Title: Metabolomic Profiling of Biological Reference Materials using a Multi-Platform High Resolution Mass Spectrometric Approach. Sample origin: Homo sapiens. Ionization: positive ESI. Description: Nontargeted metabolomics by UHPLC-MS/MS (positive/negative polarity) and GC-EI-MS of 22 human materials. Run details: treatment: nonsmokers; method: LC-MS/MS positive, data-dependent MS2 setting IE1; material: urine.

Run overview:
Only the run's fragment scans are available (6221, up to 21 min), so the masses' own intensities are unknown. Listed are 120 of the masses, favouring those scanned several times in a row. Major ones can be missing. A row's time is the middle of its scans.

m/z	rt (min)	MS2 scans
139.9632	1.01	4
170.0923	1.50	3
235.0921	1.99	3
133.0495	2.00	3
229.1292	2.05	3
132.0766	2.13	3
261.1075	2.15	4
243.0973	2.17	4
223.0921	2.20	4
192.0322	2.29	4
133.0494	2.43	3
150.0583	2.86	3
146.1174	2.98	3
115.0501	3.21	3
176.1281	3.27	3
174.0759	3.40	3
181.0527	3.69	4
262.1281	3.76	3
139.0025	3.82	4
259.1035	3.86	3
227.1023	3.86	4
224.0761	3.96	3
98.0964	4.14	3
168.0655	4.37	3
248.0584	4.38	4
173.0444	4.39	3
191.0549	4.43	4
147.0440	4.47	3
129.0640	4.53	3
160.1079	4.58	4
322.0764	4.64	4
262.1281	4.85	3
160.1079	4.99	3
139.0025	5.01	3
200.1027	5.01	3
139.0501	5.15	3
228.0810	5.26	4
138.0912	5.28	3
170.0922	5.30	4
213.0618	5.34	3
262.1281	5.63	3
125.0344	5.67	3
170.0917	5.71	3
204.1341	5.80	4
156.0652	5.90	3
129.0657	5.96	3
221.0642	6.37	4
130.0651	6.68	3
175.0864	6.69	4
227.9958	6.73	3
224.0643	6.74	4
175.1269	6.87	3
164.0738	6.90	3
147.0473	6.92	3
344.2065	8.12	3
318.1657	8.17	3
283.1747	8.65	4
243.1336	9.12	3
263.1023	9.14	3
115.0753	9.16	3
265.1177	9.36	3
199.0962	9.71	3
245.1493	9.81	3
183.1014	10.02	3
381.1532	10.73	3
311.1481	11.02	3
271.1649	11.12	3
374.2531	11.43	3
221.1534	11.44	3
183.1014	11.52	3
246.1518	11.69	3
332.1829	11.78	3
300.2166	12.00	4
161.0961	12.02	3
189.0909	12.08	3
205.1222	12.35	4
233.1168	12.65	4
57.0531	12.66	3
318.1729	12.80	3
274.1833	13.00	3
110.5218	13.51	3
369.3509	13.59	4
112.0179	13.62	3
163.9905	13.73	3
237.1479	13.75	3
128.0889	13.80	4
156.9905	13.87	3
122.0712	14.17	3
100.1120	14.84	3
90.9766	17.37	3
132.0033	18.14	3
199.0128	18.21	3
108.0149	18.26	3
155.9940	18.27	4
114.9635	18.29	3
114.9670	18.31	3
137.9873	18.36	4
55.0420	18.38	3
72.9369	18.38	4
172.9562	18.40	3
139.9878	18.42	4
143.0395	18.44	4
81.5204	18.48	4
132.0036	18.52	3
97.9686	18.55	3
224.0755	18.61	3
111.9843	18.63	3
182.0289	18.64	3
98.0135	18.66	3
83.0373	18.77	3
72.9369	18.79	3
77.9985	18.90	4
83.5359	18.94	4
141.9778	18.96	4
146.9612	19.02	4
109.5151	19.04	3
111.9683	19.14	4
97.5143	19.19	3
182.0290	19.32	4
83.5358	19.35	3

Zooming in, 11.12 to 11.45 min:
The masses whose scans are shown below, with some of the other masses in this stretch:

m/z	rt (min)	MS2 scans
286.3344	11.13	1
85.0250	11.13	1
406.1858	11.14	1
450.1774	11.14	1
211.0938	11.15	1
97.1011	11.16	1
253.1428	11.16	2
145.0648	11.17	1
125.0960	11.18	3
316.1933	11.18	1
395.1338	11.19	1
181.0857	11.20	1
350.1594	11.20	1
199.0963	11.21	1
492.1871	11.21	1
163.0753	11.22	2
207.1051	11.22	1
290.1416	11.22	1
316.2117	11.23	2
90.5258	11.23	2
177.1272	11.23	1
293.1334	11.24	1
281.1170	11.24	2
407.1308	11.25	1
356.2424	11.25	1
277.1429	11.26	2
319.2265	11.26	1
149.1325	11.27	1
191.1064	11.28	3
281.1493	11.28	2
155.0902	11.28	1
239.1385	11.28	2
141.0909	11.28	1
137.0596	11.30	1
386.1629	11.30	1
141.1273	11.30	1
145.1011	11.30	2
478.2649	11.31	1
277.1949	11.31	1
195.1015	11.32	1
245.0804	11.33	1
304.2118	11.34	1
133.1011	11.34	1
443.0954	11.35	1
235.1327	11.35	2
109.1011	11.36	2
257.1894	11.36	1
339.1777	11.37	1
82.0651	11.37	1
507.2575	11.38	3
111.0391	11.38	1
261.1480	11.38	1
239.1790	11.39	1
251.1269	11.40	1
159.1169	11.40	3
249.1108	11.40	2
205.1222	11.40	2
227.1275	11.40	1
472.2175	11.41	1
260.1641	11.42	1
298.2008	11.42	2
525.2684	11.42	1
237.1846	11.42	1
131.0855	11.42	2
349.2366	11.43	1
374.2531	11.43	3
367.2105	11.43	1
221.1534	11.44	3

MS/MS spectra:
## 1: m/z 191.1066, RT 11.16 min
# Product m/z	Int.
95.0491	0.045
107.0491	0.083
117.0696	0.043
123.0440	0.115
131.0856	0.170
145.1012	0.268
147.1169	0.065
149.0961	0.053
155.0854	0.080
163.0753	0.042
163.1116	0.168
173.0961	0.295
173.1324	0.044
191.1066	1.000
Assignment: Ion formula C12H15O2+; adduct and structure open. (p = 1.00).
Peak formulas, by exact mass: 95.0491 C6H7O+ loss of C6H8O; 107.0491 C7H7O+ loss of C5H8O; 117.0696 C9H9+ loss of C3H6O2; 123.0440 C7H7O2+ loss of C5H8; 131.0856 C10H11+ loss of C2H4O2; 145.1012 C11H13+ loss of CH2O2; 147.1169 C11H15+ loss of CO2; 149.0961 C10H13O+ loss of C2H2O; 155.0854 C12H11+ loss of 2 H2O; 163.0753 C10H11O2+ loss of C2H4; 163.1116 C11H15O+ loss of CO; 173.0961 C12H13O+ loss of H2O; 191.1066 C12H15O2+ (precursor)

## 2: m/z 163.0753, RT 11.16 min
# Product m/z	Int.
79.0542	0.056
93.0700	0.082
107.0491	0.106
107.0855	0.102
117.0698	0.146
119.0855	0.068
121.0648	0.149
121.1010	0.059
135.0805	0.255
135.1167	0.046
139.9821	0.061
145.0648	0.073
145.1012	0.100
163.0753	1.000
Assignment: Ion formula C10H11O2+; adduct and structure open. (p = 1.00).
Peak formulas, by exact mass: 79.0542 C6H7+ loss of C4H4O2; 93.0700 C7H9+ loss of C3H2O2; 107.0491 C7H7O+ loss of C3H4O; 107.0855 C8H11+ loss of C2O2; 117.0698 C9H9+ loss of CH2O2; 119.0855 C9H11+ loss of CO2; 121.0648 C8H9O+ loss of C2H2O; 135.0805 C9H11O+ loss of CO; 145.0648 C10H9O+ loss of H2O; 163.0753 C10H11O2+ (precursor)

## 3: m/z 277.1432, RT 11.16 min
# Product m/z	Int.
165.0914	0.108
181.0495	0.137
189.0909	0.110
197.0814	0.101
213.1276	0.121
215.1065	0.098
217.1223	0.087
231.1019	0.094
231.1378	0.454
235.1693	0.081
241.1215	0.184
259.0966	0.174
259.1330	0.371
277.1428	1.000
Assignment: Ion formula C16H21O4+; adduct and structure open. (p = 0.98).
Structure candidates, most likely first: Tocopheronic acid, CC1=C(C)C(=O)C(CCC(C)(O)CCC(=O)O)=C(C)C1=O as [M+H-H2O]+ (16%); CC(=CCC1=C(C)C(=O)C(C)=C(C)C1=O)CCC(=O)O as [M+H]+ (10%); CC1=C(C)C(=O)C(CCC2(C)CCC(=O)O2)=C(C)C1=O as [M+H]+ (5%); not listed (69%)
Peak formulas, by exact mass: 165.0914 C10H13O2+ loss of C6H8O2; 181.0495 C9H9O4+ loss of C7H12; 189.0909 C12H13O2+ loss of C4H8O2; 197.0814 C10H13O4+ loss of C6H8; 213.1276 C15H17O+ loss of CH2O2 + H2O; 215.1065 C14H15O2+ loss of C2H6O2; 217.1223 C14H17O2+ loss of C2H4O2; 231.1019 C14H15O3+ loss of C2H6O; 231.1378 C15H19O2+ loss of CH2O2; 241.1215 C16H17O2+ loss of 2 H2O; 259.1330 C16H19O3+ loss of H2O; 277.1428 C16H21O4+ (precursor)

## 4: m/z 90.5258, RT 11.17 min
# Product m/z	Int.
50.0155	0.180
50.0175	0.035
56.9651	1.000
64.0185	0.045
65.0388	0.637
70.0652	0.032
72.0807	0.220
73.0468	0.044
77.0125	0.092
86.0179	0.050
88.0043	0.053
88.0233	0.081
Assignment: Not annotated.

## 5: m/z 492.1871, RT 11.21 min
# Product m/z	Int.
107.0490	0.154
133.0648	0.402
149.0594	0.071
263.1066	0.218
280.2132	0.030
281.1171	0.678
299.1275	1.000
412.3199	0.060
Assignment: [M+NH4]+ of C24H26O10; a weak lead is Enterolactone 3''-glucuronide, O=C1OCC(Cc2cccc(OC3OC(C(=O)O)C(O)C(O)C3O)c2)C1Cc1cccc(O)c1 or something close to it. (p = 0.51). Class: Lignan glycosides.
Structure candidates for C24H26O10 [M+NH4]+, most likely first: Enterolactone 3''-glucuronide, O=C1OCC(Cc2cccc(OC3OC(C(=O)O)C(O)C(O)C3O)c2)C1Cc1cccc(O)c1 (26%); Enterolactone 3'-glucuronide, O=C1OCC(Cc2cccc(O)c2)C1Cc1cccc(OC2OC(C(=O)O)C(O)C(O)C2O)c1 (24%); not listed (50%)
Peak formulas, by exact mass: 107.0490 C7H7O+; 133.0648 C9H9O+; 149.0594 C9H9O2+; 263.1066 C18H15O2+; 281.1171 C18H17O3+; 299.1275 C18H19O4+ loss of C6H11NO6

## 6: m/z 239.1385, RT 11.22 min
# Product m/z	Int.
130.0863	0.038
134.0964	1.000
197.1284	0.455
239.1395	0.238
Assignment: Ion formula C12H19N2O3+; adduct and structure open. (p = 1.00). Class: Carboxylic acids and derivatives.
Peak formulas, by exact mass: 134.0964 C9H12N+ loss of C3H7NO3; 197.1284 C10H17N2O2+ loss of C2H2O; 239.1395 C12H19N2O3+ (precursor)

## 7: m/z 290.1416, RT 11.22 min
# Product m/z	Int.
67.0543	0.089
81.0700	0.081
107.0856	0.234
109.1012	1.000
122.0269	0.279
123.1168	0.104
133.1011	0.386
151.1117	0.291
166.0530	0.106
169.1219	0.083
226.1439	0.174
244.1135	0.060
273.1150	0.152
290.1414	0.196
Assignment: C13H24NO4S+; most likely C13H23NO4S as [M+H]+. No structure assigned. (p = 0.90). Class: Carboxylic acids and derivatives.
Peak formulas, by exact mass: 67.0543 C5H7+; 81.0700 C6H9+; 107.0856 C8H11+ loss of C5H13NO4S; 109.1012 C8H13+ loss of C5H11NO4S; 122.0269 C3H8NO2S+ loss of C10H16O2; 123.1168 C9H15+ loss of C4H9NO4S; 133.1011 C10H13+; 151.1117 C10H15O+ loss of C3H9NO3S; 166.0530 C5H12NO3S+ loss of C8H12O; 169.1219 C10H17O2+ loss of C3H7NO2S; 226.1439 C12H20NO3+ loss of CH4OS; 273.1150 C13H21O4S+ loss of NH3; 290.1414 C13H24NO4S+ (precursor)

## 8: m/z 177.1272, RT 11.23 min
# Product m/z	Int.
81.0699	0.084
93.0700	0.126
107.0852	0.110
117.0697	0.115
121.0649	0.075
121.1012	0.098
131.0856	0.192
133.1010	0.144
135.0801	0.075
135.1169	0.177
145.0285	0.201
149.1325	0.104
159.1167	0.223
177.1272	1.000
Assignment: Ion formula C12H17O+; adduct and structure open. (p = 1.00).
Peak formulas, by exact mass: 81.0699 C6H9+ loss of C6H8O; 93.0700 C7H9+ loss of C5H8O; 107.0852 C8H11+ loss of C4H6O; 117.0697 C9H9+ loss of C3H8O; 121.0649 C8H9O+ loss of C4H8; 121.1012 C9H13+ loss of C3H4O; 131.0856 C10H11+ loss of C2H6O; 133.1010 C10H13+ loss of C2H4O; 135.0801 C9H11O+ loss of C3H6; 135.1169 C10H15+ loss of C2H2O; 149.1325 C11H17+ loss of CO; 159.1167 C12H15+ loss of H2O; 177.1272 C12H17O+ (precursor)

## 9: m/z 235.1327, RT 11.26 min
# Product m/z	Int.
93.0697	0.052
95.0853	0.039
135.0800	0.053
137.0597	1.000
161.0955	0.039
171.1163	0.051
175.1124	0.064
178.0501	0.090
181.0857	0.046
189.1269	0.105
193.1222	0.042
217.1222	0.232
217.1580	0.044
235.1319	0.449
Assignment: Ion formula C14H19O3+; adduct and structure open. (p = 1.00).
Peak formulas, by exact mass: 93.0697 C7H9+ loss of C7H10O3; 135.0800 C9H11O+ loss of C5H8O2; 137.0597 C8H9O2+ loss of C6H10O; 171.1163 C13H15+ loss of CH2O2 + H2O; 175.1124 C12H15O+ loss of C2H4O2; 181.0857 C10H13O3+ loss of C4H6; 189.1269 C13H17O+ loss of CH2O2; 193.1222 C12H17O2+ loss of C2H2O; 217.1222 C14H17O2+ loss of H2O; 235.1319 C14H19O3+ (precursor)

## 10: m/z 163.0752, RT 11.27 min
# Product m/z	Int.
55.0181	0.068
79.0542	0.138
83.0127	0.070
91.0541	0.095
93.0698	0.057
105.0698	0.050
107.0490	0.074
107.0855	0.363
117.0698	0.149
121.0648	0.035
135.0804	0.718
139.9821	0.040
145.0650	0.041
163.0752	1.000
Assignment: Ion formula C10H11O2+; adduct and structure open. (p = 1.00).
Peak formulas, by exact mass: 55.0181 C3H3O+ loss of C7H8O; 79.0542 C6H7+ loss of C4H4O2; 83.0127 C4H3O2+ loss of C6H8; 91.0541 C7H7+ loss of C3H4O2; 93.0698 C7H9+ loss of C3H2O2; 105.0698 C8H9+ loss of C2H2O2; 107.0490 C7H7O+ loss of C3H4O; 107.0855 C8H11+ loss of C2O2; 117.0698 C9H9+ loss of CH2O2; 121.0648 C8H9O+ loss of C2H2O; 135.0804 C9H11O+ loss of CO; 145.0650 C10H9O+ loss of H2O; 163.0752 C10H11O2+ (precursor)

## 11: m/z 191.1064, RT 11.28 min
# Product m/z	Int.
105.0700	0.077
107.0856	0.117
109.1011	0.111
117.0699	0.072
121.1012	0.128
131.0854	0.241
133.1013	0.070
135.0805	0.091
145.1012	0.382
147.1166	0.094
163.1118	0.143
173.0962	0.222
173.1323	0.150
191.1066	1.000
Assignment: Ion formula C12H15O2+; adduct and structure open. (p = 1.00).
Peak formulas, by exact mass: 105.0700 C8H9+ loss of C4H6O2; 107.0856 C8H11+ loss of C4H4O2; 109.1011 C8H13+ loss of C4H2O2; 117.0699 C9H9+ loss of C3H6O2; 121.1012 C9H13+ loss of C3H2O2; 131.0854 C10H11+ loss of C2H4O2; 133.1013 C10H13+ loss of C2H2O2; 135.0805 C9H11O+ loss of C3H4O; 145.1012 C11H13+ loss of CH2O2; 147.1166 C11H15+ loss of CO2; 163.1118 C11H15O+ loss of CO; 173.0962 C12H13O+ loss of H2O; 191.1066 C12H15O2+ (precursor)

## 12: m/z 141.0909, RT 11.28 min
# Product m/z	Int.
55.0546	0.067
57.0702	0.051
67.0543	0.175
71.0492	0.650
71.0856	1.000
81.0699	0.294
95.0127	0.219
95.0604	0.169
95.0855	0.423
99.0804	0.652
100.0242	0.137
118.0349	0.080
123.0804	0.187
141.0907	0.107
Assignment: Ion formula C8H13O2+; adduct and structure open. (p = 1.00).
Peak formulas, by exact mass: 55.0546 C4H7+ loss of C4H6O2; 57.0702 C4H9+ loss of C4H4O2; 67.0543 C5H7+ loss of C3H6O2; 71.0492 C4H7O+ loss of C4H6O; 71.0856 C5H11+ loss of C3H2O2; 81.0699 C6H9+ loss of C2H4O2; 95.0855 C7H11+ loss of CH2O2; 99.0804 C6H11O+ loss of C2H2O; 123.0804 C8H11O+ loss of H2O; 141.0907 C8H13O2+ (precursor)

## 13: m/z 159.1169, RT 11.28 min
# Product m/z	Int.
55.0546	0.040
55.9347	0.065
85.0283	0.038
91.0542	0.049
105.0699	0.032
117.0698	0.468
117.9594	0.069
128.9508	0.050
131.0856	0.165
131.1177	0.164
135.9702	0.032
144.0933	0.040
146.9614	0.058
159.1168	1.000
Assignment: Ion formula probably C12H15+. (p = 0.68).
Peak formulas, by exact mass: 55.0546 C4H7+ loss of C8H8; 91.0542 C7H7+ loss of C5H8; 105.0699 C8H9+ loss of C4H6; 117.0698 C9H9+ loss of C3H6; 131.0856 C10H11+ loss of C2H4; 159.1168 C12H15+ (precursor)

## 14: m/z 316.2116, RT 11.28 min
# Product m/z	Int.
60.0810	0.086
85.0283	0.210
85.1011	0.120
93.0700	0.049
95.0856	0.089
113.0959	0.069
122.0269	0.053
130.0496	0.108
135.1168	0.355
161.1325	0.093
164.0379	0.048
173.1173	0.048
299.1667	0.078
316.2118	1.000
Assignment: acylcarnitine; CAR 9:1;O; C16H29NO5; [M+H]+. Only the carbons, unsaturation and extra oxygens of the chain are known.
Peak formulas, by exact mass: 60.0810 C3H10N+; 85.0283 C4H5O2+; 85.1011 C6H13+; 93.0700 C7H9+; 95.0856 C7H11+; 113.0959 C7H13O+; 130.0496 C5H8NO3+ loss of C11H22O2; 135.1168 C10H15+ loss of C6H15NO5; 161.1325 C12H17+; 173.1173 C9H17O3+ loss of C7H13NO2; 316.2118 C16H30NO5+ (precursor)

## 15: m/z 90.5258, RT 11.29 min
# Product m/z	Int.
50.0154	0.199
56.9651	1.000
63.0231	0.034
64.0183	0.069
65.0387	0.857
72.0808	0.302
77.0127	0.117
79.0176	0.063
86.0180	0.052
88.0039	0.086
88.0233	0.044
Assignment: Unknown.

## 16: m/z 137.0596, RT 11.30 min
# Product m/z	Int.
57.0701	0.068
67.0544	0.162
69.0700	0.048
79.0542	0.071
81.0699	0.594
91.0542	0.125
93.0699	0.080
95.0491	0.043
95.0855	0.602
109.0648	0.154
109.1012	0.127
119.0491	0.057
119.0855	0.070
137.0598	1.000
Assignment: Ion formula C8H9O2+; adduct and structure open. (p = 1.00).
Peak formulas, by exact mass: 67.0544 C5H7+ loss of C3H2O2; 79.0542 C6H7+ loss of C2H2O2; 81.0699 C6H9+ loss of C2O2; 91.0542 C7H7+ loss of CH2O2; 93.0699 C7H9+ loss of CO2; 95.0491 C6H7O+ loss of C2H2O; 109.0648 C7H9O+ loss of CO; 119.0491 C8H7O+ loss of H2O; 137.0598 C8H9O2+ (precursor)

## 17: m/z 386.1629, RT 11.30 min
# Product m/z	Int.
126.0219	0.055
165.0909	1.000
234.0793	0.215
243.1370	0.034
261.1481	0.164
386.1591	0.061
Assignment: Tentatively alpha-CEHC taurine, Cc1c(C)c2c(c(C)c1O)CCC(C)(CCC(=O)NCCS(=O)(=O)O)O2 (C18H27NO6S, [M+H]+). (p = 0.67). Class: Benzopyrans.
Structure candidates for C18H27NO6S [M+H]+, most likely first: alpha-CEHC taurine, Cc1c(C)c2c(c(C)c1O)CCC(C)(CCC(=O)NCCS(=O)(=O)O)O2 (67%); not listed (33%)
Peak formulas, by exact mass: 126.0219 C2H8NO3S+; 165.0909 C10H13O2+; 234.0793 C9H16NO4S+ loss of C9H12O2; 261.1481 C16H21O3+ loss of C2H7NO3S; 386.1591 C18H28NO6S+ (precursor)

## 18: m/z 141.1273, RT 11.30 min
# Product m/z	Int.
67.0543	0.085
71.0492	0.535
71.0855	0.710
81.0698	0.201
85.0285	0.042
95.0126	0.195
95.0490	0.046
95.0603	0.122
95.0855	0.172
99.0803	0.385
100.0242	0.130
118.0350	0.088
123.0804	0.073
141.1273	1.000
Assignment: C9H17O+; most likely C9H16O as [M+H]+. No structure assigned. (p = 0.72).
Peak formulas, by exact mass: 67.0543 C5H7+ loss of C4H10O; 71.0492 C4H7O+ loss of C5H10; 71.0855 C5H11+ loss of C4H6O; 81.0698 C6H9+ loss of C3H8O; 95.0855 C7H11+ loss of C2H6O; 99.0803 C6H11O+ loss of C3H6; 141.1273 C9H17O+ (precursor)

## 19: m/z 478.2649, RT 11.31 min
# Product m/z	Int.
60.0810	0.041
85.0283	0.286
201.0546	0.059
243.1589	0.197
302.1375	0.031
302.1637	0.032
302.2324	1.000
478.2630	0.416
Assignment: Neutral losses: C6H8O6 to 302.2324. Small ions: 85.0283 C4H5O2+. Commonly read as 85.0283 (the acylcarnitine marker), though other structures fit.

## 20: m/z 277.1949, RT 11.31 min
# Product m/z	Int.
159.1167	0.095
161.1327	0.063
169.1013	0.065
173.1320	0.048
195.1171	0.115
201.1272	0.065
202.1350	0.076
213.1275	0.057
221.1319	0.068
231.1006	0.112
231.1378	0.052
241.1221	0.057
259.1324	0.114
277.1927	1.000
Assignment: Neutral losses: C4H8 to 221.1319. Small ions: 173.1320 C13H17+, 169.1013 C13H13+, 161.1327 C12H17+, 159.1167 C12H15+.

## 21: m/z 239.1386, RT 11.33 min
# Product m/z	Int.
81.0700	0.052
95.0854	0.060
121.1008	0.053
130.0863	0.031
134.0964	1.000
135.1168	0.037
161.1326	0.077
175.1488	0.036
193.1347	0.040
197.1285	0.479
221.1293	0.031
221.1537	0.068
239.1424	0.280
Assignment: Ion formula C12H19N2O3+; adduct and structure open. (p = 0.99). Class: Carboxylic acids and derivatives.
Peak formulas, by exact mass: 81.0700 C6H9+ loss of C6H10N2O3; 95.0854 C7H11+ loss of C5H8N2O3; 121.1008 C9H13+ loss of C3H6N2O3; 134.0964 C9H12N+ loss of C3H7NO3; 197.1285 C10H17N2O2+ loss of C2H2O

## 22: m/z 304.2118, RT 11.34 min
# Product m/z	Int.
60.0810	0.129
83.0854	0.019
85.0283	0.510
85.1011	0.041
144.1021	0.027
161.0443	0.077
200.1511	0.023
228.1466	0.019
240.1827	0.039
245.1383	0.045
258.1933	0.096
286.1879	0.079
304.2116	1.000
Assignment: [M+H]+ of CAR 8:0;O, C15H29NO5 (rule-based lipid annotation). The places of the oxygens and of any double bond are not determined.
Peak formulas, by exact mass: 60.0810 C3H10N+; 85.0283 C4H5O2+; 85.1011 C6H13+; 144.1021 C7H14NO2+ loss of C8H16O3; 161.0443 C6H9O5+ loss of C9H21N; 245.1383 C12H21O5+ loss of C3H9N; 304.2116 C15H30NO5+ (precursor)

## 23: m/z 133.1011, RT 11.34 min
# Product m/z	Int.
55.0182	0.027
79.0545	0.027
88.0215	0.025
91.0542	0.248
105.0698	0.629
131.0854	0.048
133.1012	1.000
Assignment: Ion formula C10H13+; adduct and structure open. Possibly formed in the source. (p = 1.00).
Peak formulas, by exact mass: 79.0545 C6H7+ loss of C4H6; 91.0542 C7H7+ loss of C3H6; 105.0698 C8H9+ loss of C2H4; 133.1012 C10H13+ (precursor)

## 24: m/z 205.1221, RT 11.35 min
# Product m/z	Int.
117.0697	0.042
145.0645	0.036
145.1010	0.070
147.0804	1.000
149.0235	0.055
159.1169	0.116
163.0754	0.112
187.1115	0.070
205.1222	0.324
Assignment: Ion formula C13H17O2+; adduct and structure open. (p = 1.00).
Peak formulas, by exact mass: 117.0697 C9H9+ loss of C4H8O2; 145.1010 C11H13+ loss of C2H4O2; 147.0804 C10H11O+ loss of C3H6O; 159.1169 C12H15+ loss of CH2O2; 163.0754 C10H11O2+ loss of C3H6; 187.1115 C13H15O+ loss of H2O; 205.1222 C13H17O2+ (precursor)

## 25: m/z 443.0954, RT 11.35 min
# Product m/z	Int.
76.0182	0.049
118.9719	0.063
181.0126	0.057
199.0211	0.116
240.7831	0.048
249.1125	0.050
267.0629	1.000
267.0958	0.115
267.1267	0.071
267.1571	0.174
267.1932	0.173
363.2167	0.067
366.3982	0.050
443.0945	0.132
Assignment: Ion formula probably C20H20NaO10+. This ion alone may not settle the call. (p = 0.69).
Peak formulas, by exact mass: 181.0126 C8H5O5+; 199.0211 C6H8NaO6+; 249.1125 C14H17O4+ loss of C6H3NaO6; 267.0629 C14H12NaO4+ loss of C6H8O6; 443.0945 C20H20NaO10+ (precursor)

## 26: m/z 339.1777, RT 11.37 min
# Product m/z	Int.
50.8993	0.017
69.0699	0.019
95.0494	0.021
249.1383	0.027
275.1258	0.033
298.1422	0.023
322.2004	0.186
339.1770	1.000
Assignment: Small ions: 95.0494 C6H7O+, 69.0699 C5H9+.

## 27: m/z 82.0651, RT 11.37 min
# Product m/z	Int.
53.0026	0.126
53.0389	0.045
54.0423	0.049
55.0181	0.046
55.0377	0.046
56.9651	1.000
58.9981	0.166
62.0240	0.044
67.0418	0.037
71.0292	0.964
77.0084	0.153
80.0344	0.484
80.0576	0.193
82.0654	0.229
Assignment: Ion formula C5H8N+; adduct and structure open. This ion alone may not settle the call. Much of the strong signal is not assigned to this ion.

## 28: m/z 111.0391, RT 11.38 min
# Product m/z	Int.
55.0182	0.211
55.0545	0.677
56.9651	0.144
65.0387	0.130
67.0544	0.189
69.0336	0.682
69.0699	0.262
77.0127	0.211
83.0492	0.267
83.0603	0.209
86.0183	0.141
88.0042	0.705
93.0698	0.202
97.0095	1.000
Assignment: No confident match or formula.

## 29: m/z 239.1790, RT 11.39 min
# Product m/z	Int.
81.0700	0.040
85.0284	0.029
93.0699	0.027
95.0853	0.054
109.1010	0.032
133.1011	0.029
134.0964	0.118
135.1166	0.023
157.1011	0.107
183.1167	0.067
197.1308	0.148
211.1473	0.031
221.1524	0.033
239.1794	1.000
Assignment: Ion formula C18H23+; adduct and structure open. This ion alone may not settle the call. (p = 0.91).
Peak formulas, by exact mass: 81.0700 C6H9+ loss of C12H14; 93.0699 C7H9+ loss of C11H14; 95.0853 C7H11+ loss of C11H12; 109.1010 C8H13+ loss of C10H10; 133.1011 C10H13+ loss of C8H10; 135.1166 C10H15+ loss of C8H8; 157.1011 C12H13+ loss of C6H10; 183.1167 C14H15+ loss of C4H8; 211.1473 C16H19+ loss of C2H4; 239.1794 C18H23+ (precursor)

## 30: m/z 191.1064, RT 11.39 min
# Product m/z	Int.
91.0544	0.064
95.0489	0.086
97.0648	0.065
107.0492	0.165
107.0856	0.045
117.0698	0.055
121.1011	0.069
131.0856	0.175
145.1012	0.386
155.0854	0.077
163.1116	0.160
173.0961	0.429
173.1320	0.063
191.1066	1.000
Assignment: Ion formula C12H15O2+; adduct and structure open. (p = 1.00).
Peak formulas, by exact mass: 91.0544 C7H7+ loss of C5H8O2; 95.0489 C6H7O+ loss of C6H8O; 97.0648 C6H9O+ loss of C6H6O; 107.0492 C7H7O+ loss of C5H8O; 107.0856 C8H11+ loss of C4H4O2; 117.0698 C9H9+ loss of C3H6O2; 121.1011 C9H13+ loss of C3H2O2; 131.0856 C10H11+ loss of C2H4O2; 145.1012 C11H13+ loss of CH2O2; 155.0854 C12H11+ loss of 2 H2O; 163.1116 C11H15O+ loss of CO; 173.0961 C12H13O+ loss of H2O; 191.1066 C12H15O2+ (precursor)

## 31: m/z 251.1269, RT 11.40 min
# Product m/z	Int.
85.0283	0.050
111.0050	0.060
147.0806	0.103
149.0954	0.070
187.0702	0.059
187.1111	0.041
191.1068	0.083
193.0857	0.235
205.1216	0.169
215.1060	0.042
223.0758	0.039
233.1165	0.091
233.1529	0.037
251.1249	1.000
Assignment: Neutral losses: H2O to 233.1165, 2 H2O to 215.1060, CH2O2 to 205.1216, C2H4O2 to 191.1068. Tentative formulas, best first: C14H19O4+, score 0.89. The first would be C14H18O4 as [M+H]+. If C14H19O4+: assigned product ions: 233.1165 C14H17O3+, 215.1060 C14H15O2+, 205.1216 C13H17O2+, 193.0857 C11H13O3+, 191.1068 C12H15O2+, 187.1111 C13H15O+, 149.0954 C10H13O+, 147.0806 C10H11O+, 85.0283 C4H5O2+. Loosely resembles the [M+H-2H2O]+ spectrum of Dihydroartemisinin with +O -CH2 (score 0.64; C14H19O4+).

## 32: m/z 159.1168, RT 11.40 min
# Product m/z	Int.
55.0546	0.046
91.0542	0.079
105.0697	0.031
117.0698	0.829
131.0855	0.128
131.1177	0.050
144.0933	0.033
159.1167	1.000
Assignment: Ion formula C12H15+; adduct and structure open. Possibly formed in the source. (p = 0.99).
Peak formulas, by exact mass: 55.0546 C4H7+ loss of C8H8; 91.0542 C7H7+ loss of C5H8; 117.0698 C9H9+ loss of C3H6; 131.0855 C10H11+ loss of C2H4; 159.1167 C12H15+ (precursor)

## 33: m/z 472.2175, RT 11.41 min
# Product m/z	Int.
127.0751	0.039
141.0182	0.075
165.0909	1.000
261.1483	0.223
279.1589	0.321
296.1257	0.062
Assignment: Likely alpha-CEHC glucuronide, Cc1c(C)c2c(c(C)c1OC1OC(C(=O)O)C(O)C(O)C1O)CCC(C)(CCC(=O)O)O2 or a close isomer (C22H30O10, [M+NH4]+). (p = 0.85). Class: Organooxygen compounds.
Structure candidates for C22H30O10 [M+NH4]+, most likely first: alpha-CEHC glucuronide, Cc1c(C)c2c(c(C)c1OC1OC(C(=O)O)C(O)C(O)C1O)CCC(C)(CCC(=O)O)O2 (18%); not listed (82%)
Peak formulas, by exact mass: 141.0182 C6H5O4+; 165.0909 C10H13O2+; 261.1483 C16H21O3+; 279.1589 C16H23O4+ loss of C6H11NO6

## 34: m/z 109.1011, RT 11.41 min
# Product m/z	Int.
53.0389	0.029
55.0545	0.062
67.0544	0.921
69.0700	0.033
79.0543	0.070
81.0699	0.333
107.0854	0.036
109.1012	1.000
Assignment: Ion formula C8H13+; adduct and structure open. Possibly formed in the source. (p = 1.00).
Peak formulas, by exact mass: 55.0545 C4H7+ loss of C4H6; 67.0544 C5H7+ loss of C3H6; 79.0543 C6H7+ loss of C2H6; 81.0699 C6H9+ loss of C2H4; 109.1012 C8H13+ (precursor)

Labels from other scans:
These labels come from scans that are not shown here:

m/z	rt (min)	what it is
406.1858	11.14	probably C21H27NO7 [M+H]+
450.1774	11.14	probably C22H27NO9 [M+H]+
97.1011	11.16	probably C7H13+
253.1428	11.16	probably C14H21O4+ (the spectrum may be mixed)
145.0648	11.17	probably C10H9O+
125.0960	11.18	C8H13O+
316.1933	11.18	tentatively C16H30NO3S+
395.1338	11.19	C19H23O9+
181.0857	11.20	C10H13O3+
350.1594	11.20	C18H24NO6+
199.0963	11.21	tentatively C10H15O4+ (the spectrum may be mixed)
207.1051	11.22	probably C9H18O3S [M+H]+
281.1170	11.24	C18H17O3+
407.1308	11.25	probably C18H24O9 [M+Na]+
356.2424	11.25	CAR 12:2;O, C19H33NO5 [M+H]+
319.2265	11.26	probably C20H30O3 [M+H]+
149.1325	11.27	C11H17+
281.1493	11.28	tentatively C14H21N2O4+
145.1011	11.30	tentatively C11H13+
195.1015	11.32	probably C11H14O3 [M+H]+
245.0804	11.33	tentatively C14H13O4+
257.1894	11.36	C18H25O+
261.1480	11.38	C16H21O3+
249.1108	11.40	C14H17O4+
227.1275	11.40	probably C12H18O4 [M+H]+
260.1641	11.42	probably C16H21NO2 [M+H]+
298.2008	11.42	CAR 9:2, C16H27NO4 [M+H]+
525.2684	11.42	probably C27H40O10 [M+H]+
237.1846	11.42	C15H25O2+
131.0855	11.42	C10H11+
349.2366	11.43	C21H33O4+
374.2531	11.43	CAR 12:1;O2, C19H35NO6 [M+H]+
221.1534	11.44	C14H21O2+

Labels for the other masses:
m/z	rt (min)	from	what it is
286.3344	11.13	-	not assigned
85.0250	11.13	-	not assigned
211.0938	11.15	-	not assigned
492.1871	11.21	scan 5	tentatively Enterolactone 3''-glucuronide or an isomer, C24H26O10 [M+NH4]+
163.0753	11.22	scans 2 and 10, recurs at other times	C10H11O2+ (perhaps background, or a peak's tail)
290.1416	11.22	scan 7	probably C13H23NO4S [M+H]+
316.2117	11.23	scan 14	CAR 9:1;O, C16H29NO5 [M+H]+
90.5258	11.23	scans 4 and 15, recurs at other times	not assigned (perhaps background, or a peak's tail)
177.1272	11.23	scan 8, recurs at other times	C12H17O+ (perhaps background, or a peak's tail)
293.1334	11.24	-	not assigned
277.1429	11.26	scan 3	C16H21O4+
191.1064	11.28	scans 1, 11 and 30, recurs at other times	C12H15O2+ (perhaps background, or a peak's tail)
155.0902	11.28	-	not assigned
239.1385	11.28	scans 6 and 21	C12H19N2O3+
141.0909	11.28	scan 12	C8H13O2+
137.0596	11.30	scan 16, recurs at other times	C8H9O2+ (perhaps background, or a peak's tail)
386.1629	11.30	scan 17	tentatively alpha-CEHC taurine, C18H27NO6S [M+H]+
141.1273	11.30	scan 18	probably C9H16O [M+H]+
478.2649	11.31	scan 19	not assigned
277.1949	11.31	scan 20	not assigned
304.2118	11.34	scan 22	CAR 8:0;O, C15H29NO5 [M+H]+
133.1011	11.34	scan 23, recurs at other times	C10H13+ (perhaps background, or a peak's tail)
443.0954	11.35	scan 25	tentatively C20H20NaO10+
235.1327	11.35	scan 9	C14H19O3+
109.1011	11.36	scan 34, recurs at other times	C8H13+ (perhaps background, or a peak's tail)
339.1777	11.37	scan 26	not assigned
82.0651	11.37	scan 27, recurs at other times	probably C5H8N+ (the spectrum may be mixed) (perhaps background, or a peak's tail)
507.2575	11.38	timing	probably [M+H-H2O]+ of the molecule that gives 525.2684 (C27H40O10)
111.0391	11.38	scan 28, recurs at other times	not assigned (perhaps background, or a peak's tail)
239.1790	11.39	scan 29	probably C18H23+
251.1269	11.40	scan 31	not assigned
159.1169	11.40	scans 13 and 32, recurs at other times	tentatively C12H15+ (perhaps background, or a peak's tail)
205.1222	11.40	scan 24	C13H17O2+
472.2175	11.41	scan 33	likely alpha-CEHC glucuronide or an isomer, C22H30O10 [M+NH4]+
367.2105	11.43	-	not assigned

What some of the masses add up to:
- At 11.42 min, 2 masses probably come from one molecule, C27H40O10: 525.2684 [M+H]+ and 507.2575 [M+H-H2O]+.